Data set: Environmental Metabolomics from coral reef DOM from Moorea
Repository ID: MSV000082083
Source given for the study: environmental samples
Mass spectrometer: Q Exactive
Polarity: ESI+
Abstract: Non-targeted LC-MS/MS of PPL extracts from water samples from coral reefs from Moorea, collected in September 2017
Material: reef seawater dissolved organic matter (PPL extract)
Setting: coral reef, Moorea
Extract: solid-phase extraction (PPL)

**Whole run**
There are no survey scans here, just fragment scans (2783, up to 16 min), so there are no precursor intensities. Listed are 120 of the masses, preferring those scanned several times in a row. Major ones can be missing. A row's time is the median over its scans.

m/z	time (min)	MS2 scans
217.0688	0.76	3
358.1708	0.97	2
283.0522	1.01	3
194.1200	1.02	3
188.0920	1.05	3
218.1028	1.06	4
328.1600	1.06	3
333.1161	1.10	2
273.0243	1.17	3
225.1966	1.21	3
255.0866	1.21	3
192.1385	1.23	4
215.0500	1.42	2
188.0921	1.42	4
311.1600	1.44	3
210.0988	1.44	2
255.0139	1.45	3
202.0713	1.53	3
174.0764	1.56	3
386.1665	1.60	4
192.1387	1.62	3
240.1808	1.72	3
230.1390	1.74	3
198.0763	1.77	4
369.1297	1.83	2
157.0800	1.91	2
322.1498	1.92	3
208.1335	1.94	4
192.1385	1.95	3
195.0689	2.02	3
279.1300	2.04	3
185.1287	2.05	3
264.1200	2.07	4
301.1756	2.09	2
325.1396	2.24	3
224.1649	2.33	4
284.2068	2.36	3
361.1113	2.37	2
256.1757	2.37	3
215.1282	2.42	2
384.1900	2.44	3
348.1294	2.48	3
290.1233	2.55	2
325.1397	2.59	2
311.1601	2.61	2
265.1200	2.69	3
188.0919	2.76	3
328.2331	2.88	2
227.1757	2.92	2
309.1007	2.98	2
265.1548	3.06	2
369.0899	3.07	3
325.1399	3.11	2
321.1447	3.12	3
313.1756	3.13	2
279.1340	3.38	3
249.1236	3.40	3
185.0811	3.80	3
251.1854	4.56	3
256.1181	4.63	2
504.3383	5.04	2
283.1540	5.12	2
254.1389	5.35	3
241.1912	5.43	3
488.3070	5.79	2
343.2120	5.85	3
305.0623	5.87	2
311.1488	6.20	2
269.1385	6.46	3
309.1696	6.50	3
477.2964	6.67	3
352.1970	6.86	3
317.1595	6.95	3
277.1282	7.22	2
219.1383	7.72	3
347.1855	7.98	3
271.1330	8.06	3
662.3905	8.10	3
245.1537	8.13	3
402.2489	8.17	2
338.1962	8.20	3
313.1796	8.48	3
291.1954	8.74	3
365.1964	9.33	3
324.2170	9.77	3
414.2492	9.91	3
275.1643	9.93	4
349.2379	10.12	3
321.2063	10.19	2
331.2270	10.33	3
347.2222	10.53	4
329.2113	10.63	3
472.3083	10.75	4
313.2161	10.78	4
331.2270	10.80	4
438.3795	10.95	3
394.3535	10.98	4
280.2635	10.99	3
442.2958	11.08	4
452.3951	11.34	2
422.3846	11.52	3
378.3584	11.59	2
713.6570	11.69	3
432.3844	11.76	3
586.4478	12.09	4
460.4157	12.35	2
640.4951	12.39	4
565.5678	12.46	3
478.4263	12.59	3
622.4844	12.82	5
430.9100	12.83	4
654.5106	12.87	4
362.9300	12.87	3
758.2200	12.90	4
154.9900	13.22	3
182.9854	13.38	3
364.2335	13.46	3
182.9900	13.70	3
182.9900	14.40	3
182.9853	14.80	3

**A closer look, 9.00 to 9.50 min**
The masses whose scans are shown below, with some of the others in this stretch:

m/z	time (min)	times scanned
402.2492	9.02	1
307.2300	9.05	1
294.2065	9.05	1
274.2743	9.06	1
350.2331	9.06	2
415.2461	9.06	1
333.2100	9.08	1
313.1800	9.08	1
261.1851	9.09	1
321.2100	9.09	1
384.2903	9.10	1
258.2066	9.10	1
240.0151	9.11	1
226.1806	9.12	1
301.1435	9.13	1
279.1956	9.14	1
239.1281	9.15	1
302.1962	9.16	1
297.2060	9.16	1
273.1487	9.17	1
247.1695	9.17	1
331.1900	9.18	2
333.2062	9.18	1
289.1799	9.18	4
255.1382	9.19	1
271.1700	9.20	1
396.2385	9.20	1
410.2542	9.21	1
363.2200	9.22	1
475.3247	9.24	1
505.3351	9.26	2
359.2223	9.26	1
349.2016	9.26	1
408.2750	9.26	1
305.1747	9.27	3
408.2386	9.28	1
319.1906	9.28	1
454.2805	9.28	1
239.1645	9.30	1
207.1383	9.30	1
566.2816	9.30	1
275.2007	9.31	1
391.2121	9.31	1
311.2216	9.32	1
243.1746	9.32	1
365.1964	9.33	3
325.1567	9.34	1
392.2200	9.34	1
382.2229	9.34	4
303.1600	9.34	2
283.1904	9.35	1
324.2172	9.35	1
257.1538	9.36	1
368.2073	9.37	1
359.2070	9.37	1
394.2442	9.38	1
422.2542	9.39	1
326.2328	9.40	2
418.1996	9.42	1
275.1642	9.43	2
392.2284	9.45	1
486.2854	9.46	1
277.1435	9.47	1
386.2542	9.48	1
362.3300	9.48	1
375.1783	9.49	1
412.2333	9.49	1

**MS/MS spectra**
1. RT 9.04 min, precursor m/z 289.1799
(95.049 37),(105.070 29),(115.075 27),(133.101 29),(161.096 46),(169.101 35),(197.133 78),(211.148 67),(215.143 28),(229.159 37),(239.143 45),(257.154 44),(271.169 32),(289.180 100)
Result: The ion is C18H25O3+.
Annotated peaks:
  289.180 C18H25O3+ precursor
  271.169 C18H23O2+ (loss of H2O)
  257.154 C17H21O2+ (loss of CH4O)
  239.143 C17H19O+
  229.159 C16H21O+ (loss of C2H4O2)
  215.143 C15H19O+ (loss of C3H6O2)
  211.148 C16H19+ (loss of C2H6O3)
  197.133 C15H17+ (loss of C3H8O3)
  169.101 C13H13+
  161.096 C11H13O+
  133.101 C10H13+
  115.075 C6H11O2+
  105.070 C8H9+
  95.049 C6H7O+

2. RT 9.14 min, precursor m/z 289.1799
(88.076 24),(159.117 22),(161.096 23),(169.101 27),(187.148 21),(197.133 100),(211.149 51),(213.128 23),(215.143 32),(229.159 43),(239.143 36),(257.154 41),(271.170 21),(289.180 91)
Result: The ion is C18H25O3+.
Annotated peaks:
  289.180 C18H25O3+ precursor
  271.170 C18H23O2+ (loss of H2O)
  257.154 C17H21O2+ (loss of CH4O)
  239.143 C17H19O+
  229.159 C16H21O+ (loss of C2H4O2)
  215.143 C15H19O+ (loss of C3H6O2)
  213.128 C15H17O+ (loss of C3H8O2)
  211.149 C16H19+ (loss of C2H6O3)
  197.133 C15H17+ (loss of C3H8O3)
  187.148 C14H19+
  169.101 C13H13+
  161.096 C11H13O+
  159.117 C12H15+

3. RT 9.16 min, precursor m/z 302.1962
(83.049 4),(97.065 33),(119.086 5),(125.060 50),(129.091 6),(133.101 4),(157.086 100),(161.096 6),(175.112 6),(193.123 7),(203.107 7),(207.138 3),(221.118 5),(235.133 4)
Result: The ion is C15H28NO5+.
Annotated peaks:
  235.133 C14H19O3+
  221.118 C13H17O3+
  203.107 C13H15O2+
  193.123 C12H17O2+
  175.112 C12H15O+
  161.096 C11H13O+
  157.086 C8H13O3+
  133.101 C10H13+
  129.091 C7H13O2+
  125.060 C7H9O2+
  119.086 C9H11+
  97.065 C6H9O+

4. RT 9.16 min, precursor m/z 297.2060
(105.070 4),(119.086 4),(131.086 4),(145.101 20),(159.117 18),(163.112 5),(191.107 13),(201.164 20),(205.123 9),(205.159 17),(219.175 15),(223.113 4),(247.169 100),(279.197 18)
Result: C17H29O4+; most likely C17H28O4 as [M+H]+. No structure assigned.
Annotated peaks:
  247.169 C16H23O2+
  219.175 C15H23O+ (loss of C2H6O3)
  205.159 C14H21O+ (loss of C3H8O3)
  201.164 C15H21+
  163.112 C11H15O+
  159.117 C12H15+
  119.086 C9H11+

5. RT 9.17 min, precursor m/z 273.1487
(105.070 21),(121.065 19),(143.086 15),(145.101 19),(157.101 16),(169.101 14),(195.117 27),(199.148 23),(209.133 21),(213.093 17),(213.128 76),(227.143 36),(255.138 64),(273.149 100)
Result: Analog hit: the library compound | C=C1C(=O)OC2C1CCC(C)C(CCC(=O)O)C2(C)O | [M+H-2H2O]+ | delta +26.0157 | +C2H2. That gives C17H21O3+. The formula is firmer than the structure.
Annotated peaks:
  273.149 C17H21O3+ precursor
  255.138 C17H19O2+ (loss of H2O)
  227.143 C16H19O+ (loss of CH2O2)
  213.128 C15H17O+ (loss of C2H4O2)
  209.133 C16H17+ (loss of CH2O2 + H2O)
  199.148 C15H19+ (loss of C2H2O3)
  195.117 C15H15+ (loss of C2H6O3)
  169.101 C13H13+
  157.101 C12H13+
  143.086 C11H11+
  121.065 C8H9O+
  105.070 C8H9+

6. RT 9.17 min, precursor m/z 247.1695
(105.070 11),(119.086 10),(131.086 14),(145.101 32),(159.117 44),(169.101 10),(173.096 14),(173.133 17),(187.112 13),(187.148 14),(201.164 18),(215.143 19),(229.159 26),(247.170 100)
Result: The ion is C16H23O2+.
Annotated peaks:
  247.170 C16H23O2+ precursor
  229.159 C16H21O+ (loss of H2O)
  215.143 C15H19O+ (loss of CH4O)
  201.164 C15H21+ (loss of CH2O2)
  187.148 C14H19+ (loss of C2H4O2)
  187.112 C13H15O+ (loss of C3H8O)
  173.133 C13H17+ (loss of C3H6O2)
  173.096 C12H13O+ (loss of C4H10O)
  169.101 C13H13+
  159.117 C12H15+ (loss of C4H8O2)
  119.086 C9H11+
  105.070 C8H9+

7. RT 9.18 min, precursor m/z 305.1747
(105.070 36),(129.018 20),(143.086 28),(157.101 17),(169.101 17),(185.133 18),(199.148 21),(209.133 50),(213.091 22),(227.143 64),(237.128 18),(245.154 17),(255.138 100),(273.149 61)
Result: The ion is C18H25O4+.
Annotated peaks:
  273.149 C17H21O3+ (loss of CH4O)
  255.138 C17H19O2+
  245.154 C16H21O2+ (loss of C2H4O2)
  237.128 C17H17O+
  227.143 C16H19O+ (loss of C2H6O3)
  209.133 C16H17+
  199.148 C15H19+
  185.133 C14H17+
  169.101 C13H13+
  157.101 C12H13+
  143.086 C11H11+
  129.018 C5H5O4+
  105.070 C8H9+

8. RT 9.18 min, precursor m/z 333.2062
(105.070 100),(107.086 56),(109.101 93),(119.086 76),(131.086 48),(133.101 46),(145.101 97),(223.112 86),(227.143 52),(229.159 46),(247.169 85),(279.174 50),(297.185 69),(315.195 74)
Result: The ion is C20H29O4+.
Annotated peaks:
  315.195 C20H27O3+ (loss of H2O)
  297.185 C20H25O2+ (loss of 2 H2O)
  279.174 C20H23O+ (loss of 3 H2O)
  247.169 C16H23O2+ (loss of C4H6O2)
  229.159 C16H21O+
  227.143 C16H19O+
  133.101 C10H13+
  119.086 C9H11+
  109.101 C8H13+
  107.086 C8H11+
  105.070 C8H9+

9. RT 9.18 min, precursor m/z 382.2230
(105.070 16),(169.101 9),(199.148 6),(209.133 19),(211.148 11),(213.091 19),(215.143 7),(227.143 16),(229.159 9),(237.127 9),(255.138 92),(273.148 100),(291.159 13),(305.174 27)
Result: C20H32NO6+; most likely C20H28O6 as [M+NH4]+. No structure assigned.
Annotated peaks:
  305.174 C18H25O4+ (loss of C2H7NO2)
  291.159 C17H23O4+ (loss of C3H9NO2)
  273.148 C17H21O3+
  255.138 C17H19O2+
  237.127 C17H17O+
  229.159 C16H21O+
  215.143 C15H19O+
  209.133 C16H17+
  199.148 C15H19+
  169.101 C13H13+
  105.070 C8H9+

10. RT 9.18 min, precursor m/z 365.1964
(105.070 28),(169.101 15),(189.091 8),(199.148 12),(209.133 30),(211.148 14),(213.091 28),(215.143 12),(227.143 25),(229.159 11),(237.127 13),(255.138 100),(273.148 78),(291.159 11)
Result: C20H29O6+; most likely C20H28O6 as [M+H]+. No structure assigned.
Annotated peaks:
  291.159 C17H23O4+ (loss of C3H6O2)
  273.148 C17H21O3+ (loss of C3H8O3)
  255.138 C17H19O2+
  237.127 C17H17O+
  229.159 C16H21O+
  227.143 C16H19O+
  215.143 C15H19O+
  211.148 C16H19+
  199.148 C15H19+
  189.091 C12H13O2+
  169.101 C13H13+
  105.070 C8H9+

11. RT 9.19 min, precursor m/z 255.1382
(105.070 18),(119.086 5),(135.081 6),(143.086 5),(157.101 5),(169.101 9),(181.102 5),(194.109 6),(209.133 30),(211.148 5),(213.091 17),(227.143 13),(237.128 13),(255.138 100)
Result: The ion is C17H19O2+.
Annotated peaks:
  255.138 C17H19O2+ precursor
  237.128 C17H17O+ (loss of H2O)
  227.143 C16H19O+ (loss of CO)
  213.091 C14H13O2+ (loss of C3H6)
  211.148 C16H19+ (loss of CO2)
  209.133 C16H17+ (loss of CH2O2)
  194.109 C15H14+•
  181.102 C14H13+ (loss of C3H6O2)
  169.101 C13H13+ (loss of C4H6O2)
  157.101 C12H13+ (loss of C5H6O2)
  143.086 C11H11+
  135.081 C9H11O+
  119.086 C9H11+
  105.070 C8H9+

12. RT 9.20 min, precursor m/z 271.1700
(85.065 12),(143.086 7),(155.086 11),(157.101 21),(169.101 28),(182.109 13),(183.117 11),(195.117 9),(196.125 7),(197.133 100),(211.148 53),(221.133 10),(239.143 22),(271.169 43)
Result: The ion is C18H23O2+.
Annotated peaks:
  271.169 C18H23O2+ precursor
  239.143 C17H19O+ (loss of CH4O)
  221.133 C17H17+
  211.148 C16H19+ (loss of C2H4O2)
  197.133 C15H17+ (loss of C3H6O2)
  195.117 C15H15+ (loss of C3H8O2)
  183.117 C14H15+ (loss of C4H8O2)
  182.109 C14H14+•
  169.101 C13H13+
  157.101 C12H13+
  155.086 C12H11+
  143.086 C11H11+
  85.065 C5H9O+

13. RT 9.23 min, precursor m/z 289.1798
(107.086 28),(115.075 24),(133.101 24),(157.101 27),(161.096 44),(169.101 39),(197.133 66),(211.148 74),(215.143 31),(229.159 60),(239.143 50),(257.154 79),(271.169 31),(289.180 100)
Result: The ion is C18H25O3+.
Annotated peaks:
  289.180 C18H25O3+ precursor
  271.169 C18H23O2+ (loss of H2O)
  257.154 C17H21O2+ (loss of CH4O)
  239.143 C17H19O+
  229.159 C16H21O+ (loss of C2H4O2)
  215.143 C15H19O+ (loss of C3H6O2)
  211.148 C16H19+ (loss of C2H6O3)
  197.133 C15H17+ (loss of C3H8O3)
  169.101 C13H13+
  161.096 C11H13O+
  157.101 C12H13+
  133.101 C10H13+
  115.075 C6H11O2+
  107.086 C8H11+

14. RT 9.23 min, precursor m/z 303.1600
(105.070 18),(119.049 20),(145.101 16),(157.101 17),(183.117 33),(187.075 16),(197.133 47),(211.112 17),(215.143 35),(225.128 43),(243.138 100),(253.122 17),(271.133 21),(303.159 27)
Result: The ion is C18H23O4+.
Annotated peaks:
  303.159 C18H23O4+ precursor
  271.133 C17H19O3+ (loss of CH4O)
  253.122 C17H17O2+
  243.138 C16H19O2+ (loss of C2H4O2)
  225.128 C16H17O+ (loss of C2H6O3)
  215.143 C15H19O+ (loss of C3H4O3)
  211.112 C15H15O+ (loss of C3H8O3)
  197.133 C15H17+
  187.075 C12H11O2+
  183.117 C14H15+
  157.101 C12H13+
  119.049 C8H7O+
  105.070 C8H9+

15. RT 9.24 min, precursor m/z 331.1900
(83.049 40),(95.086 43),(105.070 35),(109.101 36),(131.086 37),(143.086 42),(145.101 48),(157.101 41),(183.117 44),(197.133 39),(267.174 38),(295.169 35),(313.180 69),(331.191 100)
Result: Ion formula probably C20H27O4+.
Annotated peaks:
  331.191 C20H27O4+ precursor
  313.180 C20H25O3+ (loss of H2O)
  295.169 C20H23O2+ (loss of 2 H2O)
  267.174 C19H23O+ (loss of CH2O2 + H2O)
  197.133 C15H17+
  183.117 C14H15+
  157.101 C12H13+
  143.086 C11H11+
  109.101 C8H13+
  105.070 C8H9+
  95.086 C7H11+
  83.049 C5H7O+

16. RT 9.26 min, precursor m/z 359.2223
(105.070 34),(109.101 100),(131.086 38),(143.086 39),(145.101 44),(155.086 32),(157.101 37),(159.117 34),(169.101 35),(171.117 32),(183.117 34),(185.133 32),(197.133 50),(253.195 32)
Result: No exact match. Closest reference: 7-hydroxy-1,4a-dimethyl-9-oxo-7-propan-2-yl-2,3,4,4b,5,6,10,10a-octahydrophenanthrene-1-carboxylic acid, CC(C)C1(O)C=C2C(=O)CC3C(C)(C(=O)O)CCCC3(C)C2CC1 ([M+H-H2O]+ 317.2111), shifted by +42.0106 (+C2H2O). That gives C22H31O4+. Reads as an acetyl group added. The formula is firmer than the structure.
Annotated peaks:
  253.195 C19H25+
  197.133 C15H17+
  185.133 C14H17+
  183.117 C14H15+
  171.117 C13H15+
  169.101 C13H13+
  159.117 C12H15+
  157.101 C12H13+
  155.086 C12H11+
  143.086 C11H11+
  109.101 C8H13+
  105.070 C8H9+

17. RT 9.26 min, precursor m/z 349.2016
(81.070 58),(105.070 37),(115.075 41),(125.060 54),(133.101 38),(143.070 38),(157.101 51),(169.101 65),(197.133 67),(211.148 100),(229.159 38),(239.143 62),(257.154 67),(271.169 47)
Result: The ion is C20H29O5+.
Annotated peaks:
  271.169 C18H23O2+ (loss of C2H6O3)
  257.154 C17H21O2+ (loss of C3H8O3)
  239.143 C17H19O+
  229.159 C16H21O+
  211.148 C16H19+
  197.133 C15H17+
  169.101 C13H13+
  157.101 C12H13+
  143.070 C7H11O3+
  133.101 C10H13+
  125.060 C7H9O2+
  115.075 C6H11O2+
  105.070 C8H9+
  81.070 C6H9+

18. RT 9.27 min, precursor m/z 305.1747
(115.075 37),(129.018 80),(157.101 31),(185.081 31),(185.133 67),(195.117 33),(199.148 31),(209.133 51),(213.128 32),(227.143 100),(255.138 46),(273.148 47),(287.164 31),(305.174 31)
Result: The ion is C18H25O4+.
Annotated peaks:
  305.174 C18H25O4+ precursor
  287.164 C18H23O3+ (loss of H2O)
  273.148 C17H21O3+ (loss of CH4O)
  255.138 C17H19O2+
  227.143 C16H19O+ (loss of C2H6O3)
  213.128 C15H17O+ (loss of C3H8O3)
  209.133 C16H17+
  199.148 C15H19+
  195.117 C15H15+
  185.133 C14H17+
  185.081 C9H13O4+
  157.101 C12H13+
  129.018 C5H5O4+
  115.075 C6H11O2+

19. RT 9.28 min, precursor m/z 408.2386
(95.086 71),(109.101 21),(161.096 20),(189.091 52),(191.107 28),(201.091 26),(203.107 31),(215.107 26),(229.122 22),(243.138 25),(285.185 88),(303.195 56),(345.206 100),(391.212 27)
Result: C22H34NO6+; most likely C22H30O6 as [M+NH4]+. No structure assigned.
Annotated peaks:
  391.212 C22H31O6+ (loss of NH3)
  345.206 C21H29O4+ (loss of CH5NO2)
  303.195 C19H27O3+
  285.185 C19H25O2+
  243.138 C16H19O2+
  229.122 C15H17O2+
  215.107 C14H15O2+
  203.107 C13H15O2+
  201.091 C13H13O2+
  191.107 C12H15O2+
  189.091 C12H13O2+
  161.096 C11H13O+
  109.101 C8H13+
  95.086 C7H11+

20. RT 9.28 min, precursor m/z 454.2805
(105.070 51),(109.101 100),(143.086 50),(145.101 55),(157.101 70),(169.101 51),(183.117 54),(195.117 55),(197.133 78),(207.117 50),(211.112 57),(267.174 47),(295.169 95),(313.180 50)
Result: Ion formula probably C24H40NO7+.
Annotated peaks:
  211.112 C15H15O+
  207.117 C16H15+
  197.133 C15H17+
  195.117 C15H15+
  183.117 C14H15+
  169.101 C13H13+
  157.101 C12H13+
  143.086 C11H11+
  109.101 C8H13+
  105.070 C8H9+

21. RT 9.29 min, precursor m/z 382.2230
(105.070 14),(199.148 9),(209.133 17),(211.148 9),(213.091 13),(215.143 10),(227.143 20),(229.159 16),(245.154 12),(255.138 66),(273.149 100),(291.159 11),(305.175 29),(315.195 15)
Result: C20H32NO6+; most likely C20H28O6 as [M+NH4]+. No structure assigned.
Annotated peaks:
  305.175 C18H25O4+ (loss of C2H7NO2)
  291.159 C17H23O4+ (loss of C3H9NO2)
  273.149 C17H21O3+
  255.138 C17H19O2+
  245.154 C16H21O2+
  229.159 C16H21O+
  215.143 C15H19O+
  209.133 C16H17+
  199.148 C15H19+
  105.070 C8H9+

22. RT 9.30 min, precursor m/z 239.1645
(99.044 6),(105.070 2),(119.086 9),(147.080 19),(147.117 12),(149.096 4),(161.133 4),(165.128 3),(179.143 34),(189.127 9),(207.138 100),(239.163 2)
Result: C14H23O3+; most likely C14H22O3 as [M+H]+. No structure assigned.
Annotated peaks:
  239.163 C14H23O3+ precursor
  207.138 C13H19O2+ (loss of CH4O)
  189.127 C13H17O+
  179.143 C12H19O+ (loss of C2H4O2)
  147.117 C11H15+ (loss of C3H8O3)
  119.086 C9H11+
  99.044 C5H7O2+

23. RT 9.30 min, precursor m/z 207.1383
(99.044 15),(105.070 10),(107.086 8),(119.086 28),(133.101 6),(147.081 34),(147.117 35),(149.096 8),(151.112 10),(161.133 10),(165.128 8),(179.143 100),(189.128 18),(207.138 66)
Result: The ion is C13H19O2+.
Annotated peaks:
  207.138 C13H19O2+ precursor
  189.128 C13H17O+ (loss of H2O)
  179.143 C12H19O+ (loss of CO)
  165.128 C11H17O+ (loss of C2H2O)
  161.133 C12H17+ (loss of CH2O2)
  151.112 C10H15O+ (loss of C3H4O)
  149.096 C10H13O+ (loss of C3H6O)
  147.117 C11H15+ (loss of C2H4O2)
  147.081 C10H11O+ (loss of C3H8O)
  133.101 C10H13+ (loss of C3H6O2)
  119.086 C9H11+ (loss of C4H8O2)
  107.086 C8H11+
  105.070 C8H9+
  99.044 C5H7O2+

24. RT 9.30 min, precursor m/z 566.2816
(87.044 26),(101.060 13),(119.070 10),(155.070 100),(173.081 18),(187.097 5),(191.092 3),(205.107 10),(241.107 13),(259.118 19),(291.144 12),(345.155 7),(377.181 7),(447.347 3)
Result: C25H44NO13+; most likely C25H40O13 as [M+NH4]+. No structure assigned. Likely class: Carboxylic acids and derivatives.
Annotated peaks:
  377.181 C17H29O9+
  345.155 C16H25O8+
  291.144 C13H23O7+
  259.118 C12H19O6+
  241.107 C12H17O5+
  205.107 C9H17O5+
  187.097 C9H15O4+
  173.081 C8H13O4+
  155.070 C8H11O3+
  119.070 C5H11O3+
  101.060 C5H9O2+
  87.044 C4H7O2+
Structure candidates for C25H40O13 [M+NH4]+, most likely first:
  16% COC(=O)CC(C)OC(=O)CC(C)OC(=O)CC(C)OC(=O)CC(C)OC(=O)CC(C)OC(=O)CC(C)O (in silico)
  84% other

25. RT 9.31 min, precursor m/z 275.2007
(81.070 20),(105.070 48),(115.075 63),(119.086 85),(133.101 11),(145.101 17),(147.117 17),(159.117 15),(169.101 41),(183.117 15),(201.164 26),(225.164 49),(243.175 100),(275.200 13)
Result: The ion is C18H27O2+.
Annotated peaks:
  275.200 C18H27O2+ precursor
  243.175 C17H23O+ (loss of CH4O)
  225.164 C17H21+
  201.164 C15H21+ (loss of C3H6O2)
  159.117 C12H15+
  147.117 C11H15+
  133.101 C10H13+
  119.086 C9H11+
  115.075 C6H11O2+
  105.070 C8H9+
  81.070 C6H9+

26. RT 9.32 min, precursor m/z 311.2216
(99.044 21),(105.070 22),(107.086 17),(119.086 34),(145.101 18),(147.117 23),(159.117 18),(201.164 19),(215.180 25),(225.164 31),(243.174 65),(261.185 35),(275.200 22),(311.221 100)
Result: The ion is C18H31O4+.
Annotated peaks:
  311.221 C18H31O4+ precursor
  275.200 C18H27O2+ (loss of 2 H2O)
  261.185 C17H25O2+
  243.174 C17H23O+
  225.164 C17H21+
  215.180 C16H23+
  201.164 C15H21+
  159.117 C12H15+
  147.117 C11H15+
  119.086 C9H11+
  107.086 C8H11+
  105.070 C8H9+
  99.044 C5H7O2+

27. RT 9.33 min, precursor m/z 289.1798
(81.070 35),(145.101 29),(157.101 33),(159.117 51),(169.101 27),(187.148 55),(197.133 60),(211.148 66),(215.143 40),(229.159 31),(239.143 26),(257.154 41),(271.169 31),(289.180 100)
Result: The ion is C18H25O3+.
Annotated peaks:
  289.180 C18H25O3+ precursor
  271.169 C18H23O2+ (loss of H2O)
  257.154 C17H21O2+ (loss of CH4O)
  239.143 C17H19O+
  229.159 C16H21O+ (loss of C2H4O2)
  215.143 C15H19O+ (loss of C3H6O2)
  211.148 C16H19+ (loss of C2H6O3)
  197.133 C15H17+ (loss of C3H8O3)
  187.148 C14H19+
  169.101 C13H13+
  159.117 C12H15+
  157.101 C12H13+
  81.070 C6H9+

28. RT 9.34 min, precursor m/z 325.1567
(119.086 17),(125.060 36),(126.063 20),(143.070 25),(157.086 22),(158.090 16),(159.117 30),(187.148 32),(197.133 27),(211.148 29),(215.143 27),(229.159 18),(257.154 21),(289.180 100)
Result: Mass differences fit HCl to 289.180. Low-mass fragments fit 159.117 C12H15+, 157.086 C8H13O3+, 143.070 C7H11O3+, 125.060 C7H9O2+, 119.086 C9H11+. Ranked ion formulas (unconfirmed): C18H26ClO3+ 0.10. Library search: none.

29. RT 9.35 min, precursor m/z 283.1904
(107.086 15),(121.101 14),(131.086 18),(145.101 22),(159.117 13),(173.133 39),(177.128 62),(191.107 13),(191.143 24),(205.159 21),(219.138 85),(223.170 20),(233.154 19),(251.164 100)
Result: C16H27O4+; most likely C16H26O4 as [M+H]+. No structure assigned.
Annotated peaks:
  251.164 C15H23O3+ (loss of CH4O)
  233.154 C15H21O2+
  223.170 C14H23O2+ (loss of C2H4O2)
  219.138 C14H19O2+
  205.159 C14H21O+ (loss of C2H6O3)
  191.143 C13H19O+ (loss of C3H8O3)
  177.128 C12H17O+
  173.133 C13H17+
  121.101 C9H13+
  107.086 C8H11+

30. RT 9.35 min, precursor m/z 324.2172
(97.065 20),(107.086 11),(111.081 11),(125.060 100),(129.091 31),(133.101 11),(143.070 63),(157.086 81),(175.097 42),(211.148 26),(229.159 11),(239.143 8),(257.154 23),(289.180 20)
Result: The ion is C18H30NO4+.
Annotated peaks:
  289.180 C18H25O3+ (loss of H2O + NH3)
  257.154 C17H21O2+
  239.143 C17H19O+
  229.159 C16H21O+
  211.148 C16H19+
  175.097 C8H15O4+
  157.086 C8H13O3+
  143.070 C7H11O3+
  133.101 C10H13+
  129.091 C7H13O2+
  125.060 C7H9O2+
  111.081 C7H11O+
  107.086 C8H11+
  97.065 C6H9O+

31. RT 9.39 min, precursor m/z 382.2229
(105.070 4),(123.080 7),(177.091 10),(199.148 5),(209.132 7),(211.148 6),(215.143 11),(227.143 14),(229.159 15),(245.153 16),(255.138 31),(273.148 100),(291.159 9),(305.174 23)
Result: C20H32NO6+; most likely C20H28O6 as [M+NH4]+. No structure assigned.
Annotated peaks:
  305.174 C18H25O4+ (loss of C2H7NO2)
  291.159 C17H23O4+ (loss of C3H9NO2)
  273.148 C17H21O3+
  255.138 C17H19O2+
  245.153 C16H21O2+
  229.159 C16H21O+
  215.143 C15H19O+
  209.132 C16H17+
  199.148 C15H19+
  177.091 C11H13O2+
  123.080 C8H11O+
  105.070 C8H9+

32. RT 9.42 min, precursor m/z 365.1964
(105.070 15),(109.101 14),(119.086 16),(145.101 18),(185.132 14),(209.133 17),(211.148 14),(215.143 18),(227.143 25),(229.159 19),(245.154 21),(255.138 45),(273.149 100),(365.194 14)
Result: C20H29O6+; most likely C20H28O6 as [M+H]+. No structure assigned.
Annotated peaks:
  365.194 C20H29O6+ precursor
  273.149 C17H21O3+ (loss of C3H8O3)
  255.138 C17H19O2+
  245.154 C16H21O2+
  229.159 C16H21O+
  227.143 C16H19O+
  215.143 C15H19O+
  211.148 C16H19+
  185.132 C14H17+
  119.086 C9H11+
  109.101 C8H13+
  105.070 C8H9+

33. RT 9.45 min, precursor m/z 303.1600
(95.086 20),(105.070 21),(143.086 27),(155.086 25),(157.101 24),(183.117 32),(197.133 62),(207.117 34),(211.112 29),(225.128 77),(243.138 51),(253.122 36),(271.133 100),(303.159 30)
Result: The ion is C18H23O4+.
Annotated peaks:
  303.159 C18H23O4+ precursor
  271.133 C17H19O3+ (loss of CH4O)
  253.122 C17H17O2+
  243.138 C16H19O2+ (loss of C2H4O2)
  225.128 C16H17O+ (loss of C2H6O3)
  211.112 C15H15O+ (loss of C3H8O3)
  207.117 C16H15+
  197.133 C15H17+
  183.117 C14H15+
  157.101 C12H13+
  155.086 C12H11+
  143.086 C11H11+
  105.070 C8H9+
  95.086 C7H11+

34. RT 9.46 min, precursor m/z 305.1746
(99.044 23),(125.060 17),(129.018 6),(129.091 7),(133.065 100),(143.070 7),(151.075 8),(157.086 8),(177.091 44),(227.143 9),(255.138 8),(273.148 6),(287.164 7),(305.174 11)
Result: The ion is C18H25O4+.
Annotated peaks:
  305.174 C18H25O4+ precursor
  287.164 C18H23O3+ (loss of H2O)
  273.148 C17H21O3+ (loss of CH4O)
  255.138 C17H19O2+
  227.143 C16H19O+ (loss of C2H6O3)
  177.091 C11H13O2+
  157.086 C8H13O3+
  151.075 C9H11O2+
  143.070 C7H11O3+
  133.065 C9H9O+
  129.091 C7H13O2+
  129.018 C5H5O4+
  125.060 C7H9O2+
  99.044 C5H7O2+

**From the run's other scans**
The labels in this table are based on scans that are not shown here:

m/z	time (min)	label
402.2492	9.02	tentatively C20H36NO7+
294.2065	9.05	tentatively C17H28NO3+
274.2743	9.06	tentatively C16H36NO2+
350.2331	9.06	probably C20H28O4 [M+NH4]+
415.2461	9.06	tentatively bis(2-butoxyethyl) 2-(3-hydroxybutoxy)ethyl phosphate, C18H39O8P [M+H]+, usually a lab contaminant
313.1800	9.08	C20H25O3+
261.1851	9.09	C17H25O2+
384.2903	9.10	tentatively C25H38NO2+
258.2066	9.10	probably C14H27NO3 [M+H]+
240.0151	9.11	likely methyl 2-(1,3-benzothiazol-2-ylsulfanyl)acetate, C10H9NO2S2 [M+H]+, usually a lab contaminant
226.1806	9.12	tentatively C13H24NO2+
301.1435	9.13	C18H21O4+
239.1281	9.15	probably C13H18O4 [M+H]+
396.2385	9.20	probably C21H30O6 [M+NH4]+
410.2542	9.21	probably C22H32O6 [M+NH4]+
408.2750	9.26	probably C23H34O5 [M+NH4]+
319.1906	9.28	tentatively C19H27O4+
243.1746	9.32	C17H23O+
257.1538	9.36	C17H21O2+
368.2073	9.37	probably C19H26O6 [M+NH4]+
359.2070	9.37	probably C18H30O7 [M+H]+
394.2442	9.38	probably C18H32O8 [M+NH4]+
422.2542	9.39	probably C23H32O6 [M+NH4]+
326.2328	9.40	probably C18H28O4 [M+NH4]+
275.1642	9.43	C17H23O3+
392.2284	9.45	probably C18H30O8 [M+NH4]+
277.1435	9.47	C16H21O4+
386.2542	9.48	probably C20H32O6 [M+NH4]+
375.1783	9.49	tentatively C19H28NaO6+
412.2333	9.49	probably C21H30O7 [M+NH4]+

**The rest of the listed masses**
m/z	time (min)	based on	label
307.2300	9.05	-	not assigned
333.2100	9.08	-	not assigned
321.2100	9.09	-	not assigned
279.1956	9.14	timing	probably [M+H-H2O]+ of the molecule that gives 297.2060 (C17H28O4)
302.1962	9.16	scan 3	C15H28NO5+
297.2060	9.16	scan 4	probably C17H28O4 [M+H]+
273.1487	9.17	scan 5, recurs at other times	C17H21O3+ (perhaps background, or a peak's tail)
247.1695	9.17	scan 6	C16H23O2+
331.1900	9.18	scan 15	tentatively C20H27O4+
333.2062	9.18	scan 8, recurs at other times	C20H29O4+ (perhaps background, or a peak's tail)
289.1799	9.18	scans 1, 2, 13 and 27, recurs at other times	C18H25O3+ (perhaps background, or a peak's tail)
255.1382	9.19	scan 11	C17H19O2+
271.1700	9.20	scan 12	C18H23O2+
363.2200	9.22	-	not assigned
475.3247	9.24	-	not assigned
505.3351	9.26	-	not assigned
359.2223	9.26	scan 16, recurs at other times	C22H31O4+ (perhaps background, or a peak's tail)
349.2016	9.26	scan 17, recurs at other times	C20H29O5+ (perhaps background, or a peak's tail)
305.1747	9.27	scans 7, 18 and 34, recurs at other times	C18H25O4+ (perhaps background, or a peak's tail)
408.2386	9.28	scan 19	probably C22H30O6 [M+NH4]+
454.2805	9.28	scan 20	tentatively C24H40NO7+
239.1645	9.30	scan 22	probably C14H22O3 [M+H]+
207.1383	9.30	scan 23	C13H19O2+
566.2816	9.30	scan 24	probably C25H40O13 [M+NH4]+
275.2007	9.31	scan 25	C18H27O2+
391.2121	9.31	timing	probably [M+H]+ of the molecule that gives 408.2386 (C22H30O6)
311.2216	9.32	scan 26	C18H31O4+
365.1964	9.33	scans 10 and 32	probably C20H28O6 [M+H]+
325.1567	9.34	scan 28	not assigned
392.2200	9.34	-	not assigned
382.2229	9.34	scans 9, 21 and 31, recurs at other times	probably C20H28O6 [M+NH4]+ (perhaps background, or a peak's tail)
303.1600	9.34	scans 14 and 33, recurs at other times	C18H23O4+ (perhaps background, or a peak's tail)
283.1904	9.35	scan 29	probably C16H26O4 [M+H]+
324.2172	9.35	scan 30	C18H30NO4+
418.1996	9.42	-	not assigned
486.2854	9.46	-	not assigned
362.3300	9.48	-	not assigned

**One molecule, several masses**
- At 9.16 min, 2 masses probably come from one molecule, C17H28O4: 297.2060 [M+H]+ and 279.1956 [M+H-H2O]+.
- At 9.28 min, 2 masses probably come from one molecule, C22H30O6: 408.2386 [M+NH4]+ and 391.2121 [M+H]+.